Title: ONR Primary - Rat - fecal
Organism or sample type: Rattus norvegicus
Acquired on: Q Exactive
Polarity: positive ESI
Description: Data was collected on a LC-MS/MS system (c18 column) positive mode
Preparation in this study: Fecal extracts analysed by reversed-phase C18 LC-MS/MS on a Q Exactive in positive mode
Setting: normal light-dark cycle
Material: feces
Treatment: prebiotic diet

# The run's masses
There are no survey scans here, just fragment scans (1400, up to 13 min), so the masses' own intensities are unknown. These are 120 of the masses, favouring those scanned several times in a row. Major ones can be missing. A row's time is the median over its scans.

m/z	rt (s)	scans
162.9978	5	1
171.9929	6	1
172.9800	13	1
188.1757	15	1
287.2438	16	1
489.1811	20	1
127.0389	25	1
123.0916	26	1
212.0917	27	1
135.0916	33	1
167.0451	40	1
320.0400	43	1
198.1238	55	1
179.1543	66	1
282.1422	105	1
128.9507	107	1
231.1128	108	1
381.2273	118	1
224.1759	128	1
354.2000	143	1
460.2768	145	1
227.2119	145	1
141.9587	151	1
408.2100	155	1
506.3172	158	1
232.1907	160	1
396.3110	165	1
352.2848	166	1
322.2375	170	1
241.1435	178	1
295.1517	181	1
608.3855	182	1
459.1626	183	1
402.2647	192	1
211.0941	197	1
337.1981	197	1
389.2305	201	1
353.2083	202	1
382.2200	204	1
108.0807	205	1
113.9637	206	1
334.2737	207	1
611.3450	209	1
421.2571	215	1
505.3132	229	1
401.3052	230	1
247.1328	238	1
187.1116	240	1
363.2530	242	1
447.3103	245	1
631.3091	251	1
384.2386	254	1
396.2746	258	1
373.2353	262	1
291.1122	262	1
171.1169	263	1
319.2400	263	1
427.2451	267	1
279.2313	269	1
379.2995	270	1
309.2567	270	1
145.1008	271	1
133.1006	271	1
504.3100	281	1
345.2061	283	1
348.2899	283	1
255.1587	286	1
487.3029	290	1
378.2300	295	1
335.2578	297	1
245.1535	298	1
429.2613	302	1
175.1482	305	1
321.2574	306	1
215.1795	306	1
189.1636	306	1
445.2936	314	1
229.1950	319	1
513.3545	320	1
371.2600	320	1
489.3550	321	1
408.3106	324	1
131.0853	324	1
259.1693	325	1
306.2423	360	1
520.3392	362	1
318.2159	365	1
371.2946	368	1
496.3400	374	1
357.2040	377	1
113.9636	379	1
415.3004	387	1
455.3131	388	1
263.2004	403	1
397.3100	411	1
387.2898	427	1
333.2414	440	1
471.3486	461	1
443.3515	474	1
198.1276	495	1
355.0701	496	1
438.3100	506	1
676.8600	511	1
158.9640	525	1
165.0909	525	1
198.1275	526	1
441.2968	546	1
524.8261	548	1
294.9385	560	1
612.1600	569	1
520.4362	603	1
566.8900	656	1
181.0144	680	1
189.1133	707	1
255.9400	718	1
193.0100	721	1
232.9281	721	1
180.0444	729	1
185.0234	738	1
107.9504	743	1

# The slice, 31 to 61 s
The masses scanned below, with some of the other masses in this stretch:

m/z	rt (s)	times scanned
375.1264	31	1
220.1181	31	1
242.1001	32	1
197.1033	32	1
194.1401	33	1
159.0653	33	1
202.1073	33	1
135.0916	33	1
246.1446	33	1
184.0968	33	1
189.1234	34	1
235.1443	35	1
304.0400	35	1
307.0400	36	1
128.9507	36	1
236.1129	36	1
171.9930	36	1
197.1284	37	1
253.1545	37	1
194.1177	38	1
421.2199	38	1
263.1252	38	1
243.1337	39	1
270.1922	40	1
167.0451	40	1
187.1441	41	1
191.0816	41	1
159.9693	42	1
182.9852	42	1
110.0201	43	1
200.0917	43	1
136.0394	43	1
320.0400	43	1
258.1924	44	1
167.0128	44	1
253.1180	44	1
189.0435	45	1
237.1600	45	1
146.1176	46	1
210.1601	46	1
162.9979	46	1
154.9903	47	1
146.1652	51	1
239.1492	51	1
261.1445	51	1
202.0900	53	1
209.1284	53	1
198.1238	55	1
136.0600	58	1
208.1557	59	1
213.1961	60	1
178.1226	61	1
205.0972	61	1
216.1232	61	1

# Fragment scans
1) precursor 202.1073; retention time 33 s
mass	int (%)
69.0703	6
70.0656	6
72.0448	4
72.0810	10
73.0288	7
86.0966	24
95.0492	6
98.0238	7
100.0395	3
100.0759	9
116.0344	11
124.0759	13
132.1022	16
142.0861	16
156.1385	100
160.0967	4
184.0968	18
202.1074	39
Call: Likely pantothenic acid, CC(C)(CO)C(O)C(=O)NCCC(=O)O (C9H17NO5, [M+H-H2O]+). Confidence 0.83. Class: Organooxygen compounds.
Ranked candidates for C9H17NO5 [M+H-H2O]+: 83% pantothenic acid, CC(C)(CO)C(O)C(=O)NCCC(=O)O; 17% not listed
Peak formulas, by exact mass: 69.0703 = C5H9+ loss of C4H7NO4; 70.0656 = C4H8N+ loss of C5H8O4; 72.0448 = C3H6NO+ loss of C6H10O3; 72.0810 = C4H10N+ loss of C5H6O4; 73.0288 = C3H5O2+ loss of C6H11NO2; 86.0966 = C5H12N+ loss of C4H4O4; 95.0492 = C6H7O+ loss of C3H9NO3; 98.0238 = C4H4NO2+ loss of C5H12O2; 100.0759 = C5H10NO+ loss of C4H6O3; 116.0344 = C4H6NO3+ from *C(=O)NCCC(=O)O; 124.0759 = C7H10NO+ loss of C2H6O3; 132.1022 = C6H14NO2+ loss of C3H2O2; 142.0861 = C7H12NO2+ loss of C2H4O2; 184.0968 = C9H14NO3+ loss of H2O; 202.1074 = C9H16NO4+ precursor

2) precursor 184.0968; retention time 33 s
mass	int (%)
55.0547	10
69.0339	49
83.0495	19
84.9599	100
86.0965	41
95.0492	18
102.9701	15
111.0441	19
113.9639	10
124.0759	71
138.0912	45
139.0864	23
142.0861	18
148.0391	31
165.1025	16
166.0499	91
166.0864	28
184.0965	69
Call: Appears at about the same time as scan 1, and the two masses fit one molecule, C9H17NO5, as [M+H-H2O]+ there and [M+H-2H2O]+ here. So this ion is probably C9H14NO3+.
Peak formulas, by exact mass: 55.0547 = C4H7+ loss of C5H7NO3; 69.0339 = C4H5O+ loss of C5H9NO2; 83.0495 = C5H7O+ loss of C4H7NO2; 86.0965 = C5H12N+ loss of C4H2O3; 95.0492 = C6H7O+ loss of C3H7NO2; 111.0441 = C6H7O2+ loss of C3H7NO; 124.0759 = C7H10NO+ loss of C2H4O2; 138.0912 = C8H12NO+ loss of CH2O2; 142.0861 = C7H12NO2+ loss of C2H2O; 166.0864 = C9H12NO2+ loss of H2O; 184.0965 = C9H14NO3+ precursor

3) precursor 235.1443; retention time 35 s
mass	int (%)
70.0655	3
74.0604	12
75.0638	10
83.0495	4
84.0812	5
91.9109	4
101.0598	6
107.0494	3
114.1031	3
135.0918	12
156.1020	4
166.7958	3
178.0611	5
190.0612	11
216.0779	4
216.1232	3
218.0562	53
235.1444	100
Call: Best ion formula, uncertain: C13H19N2O2+. This scan alone may not settle the call.

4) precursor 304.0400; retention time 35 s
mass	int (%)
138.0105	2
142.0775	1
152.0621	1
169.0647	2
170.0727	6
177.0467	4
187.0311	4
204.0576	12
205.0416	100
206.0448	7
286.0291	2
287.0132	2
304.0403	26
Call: Likely calcium adduct ion: CaC17H12O3+. Confidence 0.53.

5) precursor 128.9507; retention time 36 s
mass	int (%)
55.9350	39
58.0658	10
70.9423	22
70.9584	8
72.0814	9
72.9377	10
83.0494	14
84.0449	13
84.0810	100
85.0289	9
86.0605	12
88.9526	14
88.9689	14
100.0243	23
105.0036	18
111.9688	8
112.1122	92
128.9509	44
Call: No formula scored well. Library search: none.

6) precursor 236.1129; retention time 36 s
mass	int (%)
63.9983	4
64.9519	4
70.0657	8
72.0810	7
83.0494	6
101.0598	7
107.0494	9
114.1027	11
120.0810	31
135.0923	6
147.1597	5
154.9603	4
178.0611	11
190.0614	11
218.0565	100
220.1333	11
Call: Best ion formula, uncertain: C9H18NO6+. This scan alone may not settle the call.

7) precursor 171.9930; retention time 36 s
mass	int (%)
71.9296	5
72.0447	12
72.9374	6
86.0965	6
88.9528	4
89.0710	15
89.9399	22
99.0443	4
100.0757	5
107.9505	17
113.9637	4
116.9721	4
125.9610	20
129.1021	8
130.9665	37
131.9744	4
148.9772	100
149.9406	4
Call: Reads as inorganic or metal-containing ion. Confidence 0.80.

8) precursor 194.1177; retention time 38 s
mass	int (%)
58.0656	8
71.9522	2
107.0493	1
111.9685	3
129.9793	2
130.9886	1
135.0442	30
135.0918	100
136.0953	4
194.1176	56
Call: Best ion formula, uncertain: C11H16NO2+.

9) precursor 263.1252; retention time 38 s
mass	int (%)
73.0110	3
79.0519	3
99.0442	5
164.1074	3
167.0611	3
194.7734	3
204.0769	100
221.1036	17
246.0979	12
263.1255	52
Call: Losses from the precursor: NH3 to 246.0979. Small ions: 99.0442 C5H7O2+. No formula scored well. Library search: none.

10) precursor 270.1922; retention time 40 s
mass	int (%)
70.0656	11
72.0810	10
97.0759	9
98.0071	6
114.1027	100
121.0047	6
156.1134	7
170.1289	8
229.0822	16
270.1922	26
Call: Best ion formula, uncertain: C12H24N5O2+. Confidence 0.78. Class: Carboxylic acids and derivatives. This scan alone may not settle the call.
Peak formulas, by exact mass: 70.0656 = C4H8N+; 72.0810 = C4H10N+ loss of C8H14N4O2; 97.0759 = C5H9N2+ loss of C7H15N3O2; 114.1027 = C5H12N3+ loss of C7H12N2O2; 156.1134 = C7H14N3O+ loss of C5H10N2O; 170.1289 = C8H16N3O+ loss of C4H8N2O; 270.1922 = C12H24N5O2+ precursor

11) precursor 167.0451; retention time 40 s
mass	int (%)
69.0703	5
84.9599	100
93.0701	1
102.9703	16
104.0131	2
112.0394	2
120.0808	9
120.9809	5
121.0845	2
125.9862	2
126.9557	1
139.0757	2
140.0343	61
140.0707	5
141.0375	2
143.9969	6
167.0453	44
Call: The ion is C7H7N2O3+. This scan alone may not settle the call. Much of the strong signal is not assigned to this ion.

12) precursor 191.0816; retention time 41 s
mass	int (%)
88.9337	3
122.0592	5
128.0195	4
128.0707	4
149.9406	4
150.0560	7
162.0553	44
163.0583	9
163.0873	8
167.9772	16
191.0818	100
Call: Ion C10H11N2O2+, likely [M+H]+ of C10H10N2O2; structure open. Confidence 0.79.
Ranked candidates for C10H10N2O2 [M+H]+: 11% 5-hydroxy-2,4-dimethylphthalazin-1-one, Cc1nn(C)c(=O)c2cccc(O)c12; 7% 5-[(2-hydroxyphenyl)methylidene]imidazolidin-4-one, O=C1NCNC1=Cc1ccccc1O; 82% not listed
Peak formulas, by exact mass: 150.0560 = C8H8NO2+ loss of C2H3N; 162.0553 = C9H8NO2+ loss of CH3N; 163.0873 = C9H11N2O+ loss of CO; 191.0818 = C10H11N2O2+ precursor

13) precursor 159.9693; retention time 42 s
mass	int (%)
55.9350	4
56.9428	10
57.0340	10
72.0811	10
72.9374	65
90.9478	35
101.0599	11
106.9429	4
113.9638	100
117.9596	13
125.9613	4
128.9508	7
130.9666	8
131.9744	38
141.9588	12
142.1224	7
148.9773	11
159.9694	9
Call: Reads as inorganic or metal-containing ion. Confidence 0.80.

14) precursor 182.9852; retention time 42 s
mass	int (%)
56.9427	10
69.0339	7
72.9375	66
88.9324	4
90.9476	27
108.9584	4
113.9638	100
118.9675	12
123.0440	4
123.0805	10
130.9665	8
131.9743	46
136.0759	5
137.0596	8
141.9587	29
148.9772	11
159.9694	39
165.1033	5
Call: Reads as inorganic or metal-containing ion. Confidence 0.80.

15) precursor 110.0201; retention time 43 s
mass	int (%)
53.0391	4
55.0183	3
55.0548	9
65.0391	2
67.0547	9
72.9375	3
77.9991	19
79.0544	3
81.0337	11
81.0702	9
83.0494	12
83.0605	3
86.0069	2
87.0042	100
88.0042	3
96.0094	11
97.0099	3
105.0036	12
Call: Reads as inorganic or metal-containing ion. This scan alone may not settle the call. Confidence 0.89.

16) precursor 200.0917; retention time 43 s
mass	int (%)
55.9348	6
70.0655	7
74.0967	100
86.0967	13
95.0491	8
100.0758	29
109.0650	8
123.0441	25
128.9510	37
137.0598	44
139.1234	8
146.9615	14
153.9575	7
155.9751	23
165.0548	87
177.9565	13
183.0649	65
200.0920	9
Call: The ion is C9H14NO4+. Confidence 1.00.
Peak formulas, by exact mass: 95.0491 = C6H7O+ loss of C3H7NO3; 109.0650 = C7H9O+ loss of C2H5NO3; 123.0441 = C7H7O2+ loss of C2H7NO2; 137.0598 = C8H9O2+ loss of CH5NO2; 165.0548 = C9H9O3+ loss of H2O + NH3; 183.0649 = C9H11O4+ loss of NH3; 200.0920 = C9H14NO4+ precursor

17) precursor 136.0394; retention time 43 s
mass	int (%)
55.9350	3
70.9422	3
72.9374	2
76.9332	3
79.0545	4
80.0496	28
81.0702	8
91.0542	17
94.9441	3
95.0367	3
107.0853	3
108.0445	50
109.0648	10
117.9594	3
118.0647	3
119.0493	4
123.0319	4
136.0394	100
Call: Likely 5-Aminosalicylic acid, Nc1ccc(O)c(C(=O)O)c1 (C7H7NO3, [M+H-H2O]+). Confidence 0.89. Class: Benzene and substituted derivatives.
Ranked candidates for C7H7NO3 [M+H-H2O]+: 89% 5-Aminosalicylic acid, Nc1ccc(O)c(C(=O)O)c1; 11% not listed
Peak formulas, by exact mass: 80.0496 = C5H6N+ loss of C2O2; 108.0445 = C6H6NO+ loss of CO; 136.0394 = C7H6NO2+ precursor

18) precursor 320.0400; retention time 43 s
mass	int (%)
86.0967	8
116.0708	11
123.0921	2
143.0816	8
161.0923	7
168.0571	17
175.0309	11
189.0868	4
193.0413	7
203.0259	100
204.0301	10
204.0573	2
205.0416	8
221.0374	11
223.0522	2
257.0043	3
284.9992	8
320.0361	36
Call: Small ions: 143.0816 C6H11N2O2+, 116.0708 C5H10NO2+, 86.0967 C5H12N+. No formula scored well. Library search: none.

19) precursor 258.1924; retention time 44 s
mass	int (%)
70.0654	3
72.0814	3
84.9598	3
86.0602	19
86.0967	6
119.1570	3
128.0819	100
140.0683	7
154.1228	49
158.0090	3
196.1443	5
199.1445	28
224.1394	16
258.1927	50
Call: Ion C11H24N5O2+, likely [M+H]+ of C11H23N5O2; structure open. Confidence 0.86.
Ranked candidates for C11H23N5O2 [M+H]+: 12% CC(C)CC(NC(=O)CCCN=C(N)N)C(N)=O (in silico); 5% CCC(C)C(NC(=O)CCCN=C(N)N)C(N)=O (in silico); 83% not listed
Peak formulas, by exact mass: 86.0602 = C4H8NO+ loss of C7H16N4O; 86.0967 = C5H12N+ loss of C6H12N4O2; 128.0819 = C5H10N3O+ loss of C6H14N2O; 154.1228 = C9H16NO+ loss of C2H8N4O; 196.1443 = C10H18N3O+ loss of CH6N2O; 199.1445 = C10H19N2O2+ loss of CH5N3; 258.1927 = C11H24N5O2+ precursor

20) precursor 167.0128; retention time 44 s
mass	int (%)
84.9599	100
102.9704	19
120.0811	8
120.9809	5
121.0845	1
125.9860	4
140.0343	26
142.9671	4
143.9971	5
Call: Likely calcium adduct ion: CaC5H7N2O2+. Confidence 0.86.

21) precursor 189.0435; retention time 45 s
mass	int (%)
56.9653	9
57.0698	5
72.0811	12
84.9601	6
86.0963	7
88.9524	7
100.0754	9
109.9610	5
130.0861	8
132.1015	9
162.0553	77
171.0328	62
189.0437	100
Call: Losses from the precursor: H2O to 171.0328. Small ions: 72.0811 C4H10N+, 57.0698 C4H9+. No formula scored well. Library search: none.

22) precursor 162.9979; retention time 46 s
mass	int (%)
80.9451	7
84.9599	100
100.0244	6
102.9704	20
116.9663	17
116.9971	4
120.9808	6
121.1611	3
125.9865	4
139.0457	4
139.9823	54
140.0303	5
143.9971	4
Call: Reads as inorganic or metal-containing ion. Confidence 0.80.

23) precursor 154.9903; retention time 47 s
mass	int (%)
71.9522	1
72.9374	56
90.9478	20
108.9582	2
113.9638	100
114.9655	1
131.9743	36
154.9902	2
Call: Reads as inorganic or metal-containing ion. Confidence 0.80.

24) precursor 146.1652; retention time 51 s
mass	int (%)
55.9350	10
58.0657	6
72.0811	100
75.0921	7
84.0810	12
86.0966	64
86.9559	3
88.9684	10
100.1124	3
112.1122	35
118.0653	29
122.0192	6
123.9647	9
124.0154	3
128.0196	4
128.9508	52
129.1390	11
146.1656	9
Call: Likely spermidine, NCCCCNCCCN (C7H19N3, [M+H]+). Confidence 0.88. Class: Organonitrogen compounds.
Ranked candidates for C7H19N3 [M+H]+: 88% spermidine, NCCCCNCCCN; 12% not listed
Peak formulas, by exact mass: 58.0657 = C3H8N+ loss of C4H12N2; 72.0811 = C4H10N+ from *CCCCN; 75.0921 = C3H11N2+ loss of C4H9N; 86.0966 = C5H12N+ loss of C2H8N2; 129.1390 = C7H17N2+ loss of NH3; 146.1656 = C7H20N3+ precursor

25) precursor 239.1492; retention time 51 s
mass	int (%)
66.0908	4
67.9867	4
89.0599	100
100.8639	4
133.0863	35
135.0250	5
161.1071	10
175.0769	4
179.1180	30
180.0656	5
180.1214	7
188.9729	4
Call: [M+H]+ of C10H22O6; best candidate, uncertain: pentaethylene glycol, OCCOCCOCCOCCOCCO. Confidence 0.61.
Ranked candidates for C10H22O6 [M+H]+: 61% pentaethylene glycol, OCCOCCOCCOCCOCCO; 39% not listed
Peak formulas, by exact mass: 89.0599 = C4H9O2+ loss of C6H14O4; 133.0863 = C6H13O3+ loss of C4H10O3

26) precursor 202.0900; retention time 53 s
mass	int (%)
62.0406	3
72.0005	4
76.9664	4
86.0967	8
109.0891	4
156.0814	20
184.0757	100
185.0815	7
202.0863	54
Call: Small ions: 86.0967 C5H12N+. No formula scored well. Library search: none.

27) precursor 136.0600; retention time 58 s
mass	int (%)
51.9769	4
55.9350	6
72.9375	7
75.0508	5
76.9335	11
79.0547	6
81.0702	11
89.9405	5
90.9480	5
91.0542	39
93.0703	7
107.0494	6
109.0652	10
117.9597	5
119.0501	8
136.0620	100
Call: No formula scored well. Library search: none.

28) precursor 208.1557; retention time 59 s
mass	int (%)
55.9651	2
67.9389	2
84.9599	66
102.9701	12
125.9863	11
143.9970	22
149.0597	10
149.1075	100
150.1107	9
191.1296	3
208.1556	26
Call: Best ion formula, uncertain: C10H18N5+.

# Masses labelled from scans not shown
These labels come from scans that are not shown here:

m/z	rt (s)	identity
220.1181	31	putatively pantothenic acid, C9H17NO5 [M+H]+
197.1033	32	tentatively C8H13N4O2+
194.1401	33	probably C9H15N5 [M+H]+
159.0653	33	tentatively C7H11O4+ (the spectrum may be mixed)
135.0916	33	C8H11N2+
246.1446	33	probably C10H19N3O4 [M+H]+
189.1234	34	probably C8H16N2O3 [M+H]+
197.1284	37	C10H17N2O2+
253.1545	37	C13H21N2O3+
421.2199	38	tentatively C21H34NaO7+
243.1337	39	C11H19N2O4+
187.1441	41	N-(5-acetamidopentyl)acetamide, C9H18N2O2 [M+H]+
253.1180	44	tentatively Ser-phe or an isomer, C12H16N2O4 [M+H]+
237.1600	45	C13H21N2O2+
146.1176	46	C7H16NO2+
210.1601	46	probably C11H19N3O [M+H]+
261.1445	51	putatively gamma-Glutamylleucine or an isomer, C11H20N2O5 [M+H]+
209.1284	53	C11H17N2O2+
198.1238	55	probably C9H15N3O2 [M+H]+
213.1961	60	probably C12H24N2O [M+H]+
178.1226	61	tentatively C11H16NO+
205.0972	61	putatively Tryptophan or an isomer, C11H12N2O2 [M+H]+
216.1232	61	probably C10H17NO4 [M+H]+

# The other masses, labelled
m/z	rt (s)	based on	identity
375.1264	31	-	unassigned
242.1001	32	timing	probably [M+Na]+ of the molecule that gives 220.1181 (putatively pantothenic acid)
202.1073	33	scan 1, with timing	probably [M+H-H2O]+ of the molecule that gives 220.1181 (putatively pantothenic acid)
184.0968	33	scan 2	C9H14NO3+
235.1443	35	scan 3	tentatively C13H19N2O2+
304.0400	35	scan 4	probably a calcium adduct ion
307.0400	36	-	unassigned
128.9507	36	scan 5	unassigned
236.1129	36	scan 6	tentatively C9H18NO6+
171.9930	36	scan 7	probably an inorganic or metal-containing ion
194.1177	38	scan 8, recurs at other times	tentatively C11H16NO2+ (perhaps background, or a peak's tail)
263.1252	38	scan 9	unassigned
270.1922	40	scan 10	tentatively C12H24N5O2+
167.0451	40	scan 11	probably C7H7N2O3+ (the spectrum may be mixed)
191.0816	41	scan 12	probably C10H10N2O2 [M+H]+
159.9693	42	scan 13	probably an inorganic or metal-containing ion
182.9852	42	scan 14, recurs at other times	probably an inorganic or metal-containing ion (perhaps background, or a peak's tail)
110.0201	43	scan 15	probably an inorganic or metal-containing ion
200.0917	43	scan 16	C9H14NO4+
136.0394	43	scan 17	likely 5-Aminosalicylic acid, C7H7NO3 [M+H-H2O]+
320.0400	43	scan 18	unassigned
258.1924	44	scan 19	probably C11H23N5O2 [M+H]+
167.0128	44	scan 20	probably a calcium adduct ion
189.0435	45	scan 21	unassigned
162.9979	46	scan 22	probably an inorganic or metal-containing ion
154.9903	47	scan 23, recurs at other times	probably an inorganic or metal-containing ion (perhaps background, or a peak's tail)
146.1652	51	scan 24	likely spermidine, C7H19N3 [M+H]+
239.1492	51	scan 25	tentatively pentaethylene glycol, C10H22O6 [M+H]+, usually a lab contaminant
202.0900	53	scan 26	unassigned
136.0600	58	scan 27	unassigned
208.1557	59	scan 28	tentatively C10H18N5+

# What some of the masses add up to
- At 31 s, 3 masses probably come from one molecule, putatively pantothenic acid (C9H17NO5): 220.1181 [M+H]+, 242.1001 [M+Na]+ and 202.1073 [M+H-H2O]+.